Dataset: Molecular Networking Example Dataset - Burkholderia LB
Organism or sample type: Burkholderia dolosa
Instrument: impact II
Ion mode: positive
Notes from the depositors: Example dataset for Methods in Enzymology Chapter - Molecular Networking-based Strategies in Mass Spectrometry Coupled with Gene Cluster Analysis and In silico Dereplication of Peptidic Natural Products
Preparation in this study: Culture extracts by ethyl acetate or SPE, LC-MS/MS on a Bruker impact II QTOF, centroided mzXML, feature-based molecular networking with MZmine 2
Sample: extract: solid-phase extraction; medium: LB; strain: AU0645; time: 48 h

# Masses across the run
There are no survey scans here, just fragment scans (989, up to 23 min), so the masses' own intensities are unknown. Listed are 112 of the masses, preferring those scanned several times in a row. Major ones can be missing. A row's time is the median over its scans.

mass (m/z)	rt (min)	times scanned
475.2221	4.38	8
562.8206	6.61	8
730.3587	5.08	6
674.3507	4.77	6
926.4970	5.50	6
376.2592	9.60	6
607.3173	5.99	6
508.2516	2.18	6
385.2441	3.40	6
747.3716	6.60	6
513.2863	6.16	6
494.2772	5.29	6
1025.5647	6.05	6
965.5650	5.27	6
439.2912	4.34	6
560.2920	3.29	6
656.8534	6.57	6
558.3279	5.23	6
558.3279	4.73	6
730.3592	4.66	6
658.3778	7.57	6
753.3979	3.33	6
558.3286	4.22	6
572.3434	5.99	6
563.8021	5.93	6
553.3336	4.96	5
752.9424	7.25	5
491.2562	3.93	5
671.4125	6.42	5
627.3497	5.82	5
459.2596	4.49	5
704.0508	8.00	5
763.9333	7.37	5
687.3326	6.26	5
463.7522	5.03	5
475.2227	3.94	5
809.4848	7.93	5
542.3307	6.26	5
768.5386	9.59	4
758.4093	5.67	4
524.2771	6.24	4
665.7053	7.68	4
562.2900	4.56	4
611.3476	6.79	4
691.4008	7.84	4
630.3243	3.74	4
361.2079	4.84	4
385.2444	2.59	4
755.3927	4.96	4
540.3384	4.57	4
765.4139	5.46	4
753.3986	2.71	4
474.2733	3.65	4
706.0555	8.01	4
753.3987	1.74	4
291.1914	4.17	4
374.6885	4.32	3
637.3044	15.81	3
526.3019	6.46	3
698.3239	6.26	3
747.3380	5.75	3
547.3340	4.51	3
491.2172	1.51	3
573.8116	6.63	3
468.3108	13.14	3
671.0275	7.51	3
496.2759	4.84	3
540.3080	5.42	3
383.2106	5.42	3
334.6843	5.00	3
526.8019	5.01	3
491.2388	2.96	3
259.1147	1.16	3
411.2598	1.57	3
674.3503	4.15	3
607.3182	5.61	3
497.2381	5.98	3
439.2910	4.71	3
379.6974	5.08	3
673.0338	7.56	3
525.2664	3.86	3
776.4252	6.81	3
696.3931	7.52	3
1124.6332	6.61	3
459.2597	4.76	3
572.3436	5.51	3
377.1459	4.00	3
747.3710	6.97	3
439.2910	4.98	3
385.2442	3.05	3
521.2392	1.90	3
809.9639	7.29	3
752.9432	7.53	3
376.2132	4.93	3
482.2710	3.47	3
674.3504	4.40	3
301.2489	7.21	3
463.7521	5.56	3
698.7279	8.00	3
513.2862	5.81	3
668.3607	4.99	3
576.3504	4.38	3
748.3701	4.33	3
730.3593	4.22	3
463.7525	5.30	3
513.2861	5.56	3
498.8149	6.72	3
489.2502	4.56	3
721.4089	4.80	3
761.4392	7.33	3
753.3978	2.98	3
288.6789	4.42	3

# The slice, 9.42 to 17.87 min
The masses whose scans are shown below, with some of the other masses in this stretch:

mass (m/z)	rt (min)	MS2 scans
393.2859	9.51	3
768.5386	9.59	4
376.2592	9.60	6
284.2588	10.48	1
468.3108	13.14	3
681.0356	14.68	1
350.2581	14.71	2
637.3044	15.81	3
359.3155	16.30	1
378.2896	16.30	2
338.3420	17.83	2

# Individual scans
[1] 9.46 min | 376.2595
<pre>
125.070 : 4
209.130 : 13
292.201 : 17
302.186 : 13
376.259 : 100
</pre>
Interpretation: Likely CC(C)(C)C(=O)Nc1cc(NC(=O)C(C)(C)C)cc(NC(=O)C(C)(C)C)c1 (C21H33N3O3, [M+H]+). Confidence 0.72. Likely class: Benzene and substituted derivatives.
Annotated peaks: 125.070 C6H9N2O+; 209.130 C11H17N2O2+; 292.201 C16H26N3O2+ from *Nc1cc(NC(=O)C(C)(C)C)cc(NC(=O)C(C)(C)C)c1; 302.186 C17H24N3O2+ loss of C4H10O; 376.259 C21H34N3O3+ (precursor)
Possible structures for C21H33N3O3 [M+H]+ (probability): CC(C)(C)C(=O)Nc1cc(NC(=O)C(C)(C)C)cc(NC(=O)C(C)(C)C)c1 0.72; other 0.28

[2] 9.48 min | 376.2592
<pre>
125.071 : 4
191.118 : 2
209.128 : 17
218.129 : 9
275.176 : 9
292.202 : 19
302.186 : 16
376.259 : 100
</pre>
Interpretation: [M+H]+ of C21H33N3O3; best candidate, uncertain: CC(C)(C)C(=O)Nc1cc(NC(=O)C(C)(C)C)cc(NC(=O)C(C)(C)C)c1. Confidence 0.69. Likely class: Benzene and substituted derivatives.
Annotated peaks: 125.071 C6H9N2O+; 191.118 C11H15N2O+; 209.128 C11H17N2O2+; 218.129 C12H16N3O+; 275.176 C16H23N2O2+; 292.202 C16H26N3O2+ loss of C5H8O; 302.186 C17H24N3O2+ loss of C4H10O; 376.259 C21H34N3O3+ (precursor)
Possible structures for C21H33N3O3 [M+H]+ (probability): CC(C)(C)C(=O)Nc1cc(NC(=O)C(C)(C)C)cc(NC(=O)C(C)(C)C)c1 0.69; other 0.31

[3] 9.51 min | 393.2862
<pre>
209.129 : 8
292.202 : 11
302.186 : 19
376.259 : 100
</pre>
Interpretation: [M+NH4]+ of C21H33N3O3; best candidate, uncertain: CC(C)(C)C(=O)Nc1cc(NC(=O)C(C)(C)C)cc(NC(=O)C(C)(C)C)c1. Confidence 0.65. Likely class: Benzene and substituted derivatives.
Annotated peaks: 209.129 C11H17N2O2+; 292.202 C16H26N3O2+; 376.259 C21H34N3O3+ loss of NH3
Possible structures for C21H33N3O3 [M+NH4]+ (probability): CC(C)(C)C(=O)Nc1cc(NC(=O)C(C)(C)C)cc(NC(=O)C(C)(C)C)c1 0.65; N-[3,5-bis(2-methylbutanoylamino)phenyl]-2-methylbutanamide, CCC(C)C(=O)Nc1cc(NC(=O)C(C)CC)cc(NC(=O)C(C)CC)c1 0.05; other 0.30

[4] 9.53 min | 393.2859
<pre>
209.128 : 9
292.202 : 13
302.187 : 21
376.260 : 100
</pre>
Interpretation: [M+NH4]+ of C21H33N3O3; best candidate, uncertain: CC(C)(C)C(=O)Nc1cc(NC(=O)C(C)(C)C)cc(NC(=O)C(C)(C)C)c1. Confidence 0.65. Likely class: Benzene and substituted derivatives.
Annotated peaks: 209.128 C11H17N2O2+; 292.202 C16H26N3O2+; 376.260 C21H34N3O3+ loss of NH3
Possible structures for C21H33N3O3 [M+NH4]+ (probability): CC(C)(C)C(=O)Nc1cc(NC(=O)C(C)(C)C)cc(NC(=O)C(C)(C)C)c1 0.65; N-[3,5-bis(2-methylbutanoylamino)phenyl]-2-methylbutanamide, CCC(C)C(=O)Nc1cc(NC(=O)C(C)CC)cc(NC(=O)C(C)CC)c1 0.05; other 0.30

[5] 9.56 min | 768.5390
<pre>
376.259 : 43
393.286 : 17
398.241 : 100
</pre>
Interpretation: Elutes with scan 1, and together they fit one molecule, C21H33N3O3, as [M+H]+ there and [2M+NH4]+ here. So this ion is probably C42H70N7O6+.

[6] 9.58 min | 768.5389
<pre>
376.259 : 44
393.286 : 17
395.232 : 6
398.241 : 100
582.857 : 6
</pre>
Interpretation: Comes out with scan 1, and the two masses fit one molecule, C21H33N3O3, as [M+H]+ there and [2M+NH4]+ here. So this ion is probably C42H70N7O6+.

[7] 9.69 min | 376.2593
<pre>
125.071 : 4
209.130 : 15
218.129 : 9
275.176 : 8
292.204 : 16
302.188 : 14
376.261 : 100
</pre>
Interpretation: [M+H]+ of C21H33N3O3; best candidate, uncertain: CC(C)(C)C(=O)Nc1cc(NC(=O)C(C)(C)C)cc(NC(=O)C(C)(C)C)c1. Confidence 0.68. Likely class: Benzene and substituted derivatives.
Annotated peaks: 125.071 C6H9N2O+; 209.130 C11H17N2O2+; 218.129 C12H16N3O+; 275.176 C16H23N2O2+; 302.188 C17H24N3O2+ loss of C4H10O; 376.261 C21H34N3O3+ (precursor)
Possible structures for C21H33N3O3 [M+H]+ (probability): CC(C)(C)C(=O)Nc1cc(NC(=O)C(C)(C)C)cc(NC(=O)C(C)(C)C)c1 0.68; other 0.32

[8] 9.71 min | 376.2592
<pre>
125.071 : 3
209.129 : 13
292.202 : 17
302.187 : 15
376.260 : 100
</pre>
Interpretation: Likely CC(C)(C)C(=O)Nc1cc(NC(=O)C(C)(C)C)cc(NC(=O)C(C)(C)C)c1 (C21H33N3O3, [M+H]+). Confidence 0.72. Likely class: Benzene and substituted derivatives.
Annotated peaks: 125.071 C6H9N2O+; 209.129 C11H17N2O2+; 292.202 C16H26N3O2+ from *Nc1cc(NC(=O)C(C)(C)C)cc(NC(=O)C(C)(C)C)c1; 302.187 C17H24N3O2+ loss of C4H10O; 376.260 C21H34N3O3+ (precursor)
Possible structures for C21H33N3O3 [M+H]+ (probability): CC(C)(C)C(=O)Nc1cc(NC(=O)C(C)(C)C)cc(NC(=O)C(C)(C)C)c1 0.72; other 0.28

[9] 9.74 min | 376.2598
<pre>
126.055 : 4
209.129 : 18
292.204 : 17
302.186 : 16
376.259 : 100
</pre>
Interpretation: Ion C21H34N3O3+, likely [M+H]+ of C21H33N3O3; structure open. Confidence 0.85.
Annotated peaks: 126.055 C6H8NO2+; 209.129 C11H17N2O2+; 302.186 C17H24N3O2+ loss of C4H10O; 376.259 C21H34N3O3+ (precursor)
Possible structures for C21H33N3O3 [M+H]+ (probability): CC(C)(C)C(=O)Nc1cc(NC(=O)C(C)(C)C)cc(NC(=O)C(C)(C)C)c1 0.45; N-[3,5-bis(2-methylbutanoylamino)phenyl]-2-methylbutanamide, CCC(C)C(=O)Nc1cc(NC(=O)C(C)CC)cc(NC(=O)C(C)CC)c1 0.07; CC(C)(C)C(=O)Nc1ccc(NC(=O)C(C)(C)C)c(NC(=O)C(C)(C)C)c1 0.04; N-[3,5-bis(3-methylbutanoylamino)phenyl]-3-methylbutanamide, CC(C)CC(=O)Nc1cc(NC(=O)CC(C)C)cc(NC(=O)CC(C)C)c1 0.04; other 0.40

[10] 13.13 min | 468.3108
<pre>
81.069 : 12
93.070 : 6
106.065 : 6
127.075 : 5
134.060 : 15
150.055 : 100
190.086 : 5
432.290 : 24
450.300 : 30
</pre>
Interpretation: Ion C29H42NO4+, likely [M+H]+ of C29H41NO4; structure open. Confidence 0.88.
Annotated peaks: 81.069 C6H9+; 93.070 C7H9+; 106.065 C7H8N+; 127.075 C7H11O2+; 134.060 C8H8NO+; 150.055 C8H8NO2+; 190.086 C11H12NO2+; 432.290 C29H38NO2+ loss of 2 H2O; 450.300 C29H40NO3+ loss of H2O
Possible structures for C29H41NO4 [M+H]+ (probability): Xanthomonic acid, CC(=CCCC(C)=CCc1cc(C(=O)O)ccc1N)CCC=C(C)CCC=C(C)CCC(=O)O 0.48; other 0.52

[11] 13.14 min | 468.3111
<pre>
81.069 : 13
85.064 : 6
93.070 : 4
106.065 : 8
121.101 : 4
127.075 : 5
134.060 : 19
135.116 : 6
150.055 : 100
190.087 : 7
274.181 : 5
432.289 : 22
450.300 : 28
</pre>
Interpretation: Ion C29H42NO4+, likely [M+H]+ of C29H41NO4; structure open. Confidence 0.89.
Annotated peaks: 81.069 C6H9+; 85.064 C5H9O+; 93.070 C7H9+; 106.065 C7H8N+; 121.101 C9H13+; 127.075 C7H11O2+; 134.060 C8H8NO+; 135.116 C10H15+; 150.055 C8H8NO2+; 190.087 C11H12NO2+; 274.181 C17H24NO2+; 432.289 C29H38NO2+ loss of 2 H2O; 450.300 C29H40NO3+ loss of H2O
Possible structures for C29H41NO4 [M+H]+ (probability): Xanthomonic acid, CC(=CCCC(C)=CCc1cc(C(=O)O)ccc1N)CCC=C(C)CCC=C(C)CCC(=O)O 0.48; other 0.52

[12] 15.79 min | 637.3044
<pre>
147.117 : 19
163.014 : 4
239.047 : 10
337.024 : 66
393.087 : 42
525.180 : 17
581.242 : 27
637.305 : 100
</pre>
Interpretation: [M+H]+ of C33H50O8P2; best candidate, uncertain: CC(C)(C)c1ccc(OP2(=O)OCC3(CO2)COP(=O)(Oc2ccc(C(C)(C)C)cc2C(C)(C)C)OC3)c(C(C)(C)C)c1. Confidence 0.63.
Annotated peaks: 147.117 C11H15+; 163.014 C5H8O4P+; 393.087 C15H23O8P2+; 525.180 C25H35O8P2+; 581.242 C29H43O8P2+ loss of C4H8; 637.305 C33H51O8P2+ (precursor)
Possible structures for C33H50O8P2 [M+H]+ (probability): CC(C)(C)c1ccc(OP2(=O)OCC3(CO2)COP(=O)(Oc2ccc(C(C)(C)C)cc2C(C)(C)C)OC3)c(C(C)(C)C)c1 0.63; other 0.37

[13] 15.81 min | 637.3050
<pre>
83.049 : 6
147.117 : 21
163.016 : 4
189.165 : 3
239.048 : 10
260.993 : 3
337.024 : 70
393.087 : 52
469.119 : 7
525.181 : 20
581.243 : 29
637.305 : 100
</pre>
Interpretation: [M+H]+ of C33H50O8P2; best candidate, uncertain: CC(C)(C)c1ccc(OP2(=O)OCC3(CO2)COP(=O)(Oc2ccc(C(C)(C)C)cc2C(C)(C)C)OC3)c(C(C)(C)C)c1. Confidence 0.64.
Annotated peaks: 83.049 C5H7O+; 147.117 C11H15+; 163.016 C5H8O4P+; 189.165 C14H21+; 393.087 C15H23O8P2+; 469.119 C21H27O8P2+; 525.181 C25H35O8P2+; 581.243 C29H43O8P2+ loss of C4H8; 637.305 C33H51O8P2+ (precursor)
Possible structures for C33H50O8P2 [M+H]+ (probability): CC(C)(C)c1ccc(OP2(=O)OCC3(CO2)COP(=O)(Oc2ccc(C(C)(C)C)cc2C(C)(C)C)OC3)c(C(C)(C)C)c1 0.64; other 0.36

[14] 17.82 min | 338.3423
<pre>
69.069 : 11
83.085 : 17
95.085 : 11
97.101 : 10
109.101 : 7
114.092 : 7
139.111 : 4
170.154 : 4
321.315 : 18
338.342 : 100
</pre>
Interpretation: A weak lead: FA 22:1 amide, C22H43NO, [M+H]+. Confidence 0.50.
Annotated peaks: 69.069 C5H9+; 83.085 C6H11+; 95.085 C7H11+; 97.101 C7H13+; 109.101 C8H13+; 114.092 C6H12NO+; 139.111 C9H15O+; 170.154 C10H20NO+; 321.315 C22H41O+ loss of NH3; 338.342 C22H44NO+ (precursor)

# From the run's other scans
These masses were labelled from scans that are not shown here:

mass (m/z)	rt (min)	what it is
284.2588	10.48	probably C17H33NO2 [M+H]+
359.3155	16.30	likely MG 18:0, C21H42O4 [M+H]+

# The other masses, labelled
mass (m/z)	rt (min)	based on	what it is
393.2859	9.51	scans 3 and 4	tentatively CC(C)(C)C(=O)Nc1cc(NC(=O)C(C)(C)C)cc(NC(=O)C(C)(C)C)c1, C21H33N3O3 [M+NH4]+, usually a lab contaminant
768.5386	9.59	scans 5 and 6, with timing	probably [2M+NH4]+ of the molecule that gives 376.2592 (C21H33N3O3), usually a lab contaminant
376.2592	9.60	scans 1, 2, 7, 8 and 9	likely CC(C)(C)C(=O)Nc1cc(NC(=O)C(C)(C)C)cc(NC(=O)C(C)(C)C)c1, C21H33N3O3 [M+H]+, usually a lab contaminant
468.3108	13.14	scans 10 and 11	probably C29H41NO4 [M+H]+
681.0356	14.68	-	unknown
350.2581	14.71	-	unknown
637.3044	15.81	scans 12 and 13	tentatively CC(C)(C)c1ccc(OP2(=O)OCC3(CO2)COP(=O)(Oc2ccc(C(C)(C)C)cc2C(C)(C)C)OC3)c(C(C)(C)C)c1, C33H50O8P2 [M+H]+, usually a lab contaminant
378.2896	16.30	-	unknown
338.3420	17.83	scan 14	tentatively FA 22:1 amide, C22H43NO [M+H]+, usually a lab contaminant

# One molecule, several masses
- At 9.60 min, 2 masses probably come from one molecule, likely CC(C)(C)C(=O)Nc1cc(NC(=O)C(C)(C)C)cc(NC(=O)C(C)(C)C)c1 (C21H33N3O3), usually a lab contaminant: 376.2592 [M+H]+ and 768.5386 [2M+NH4]+.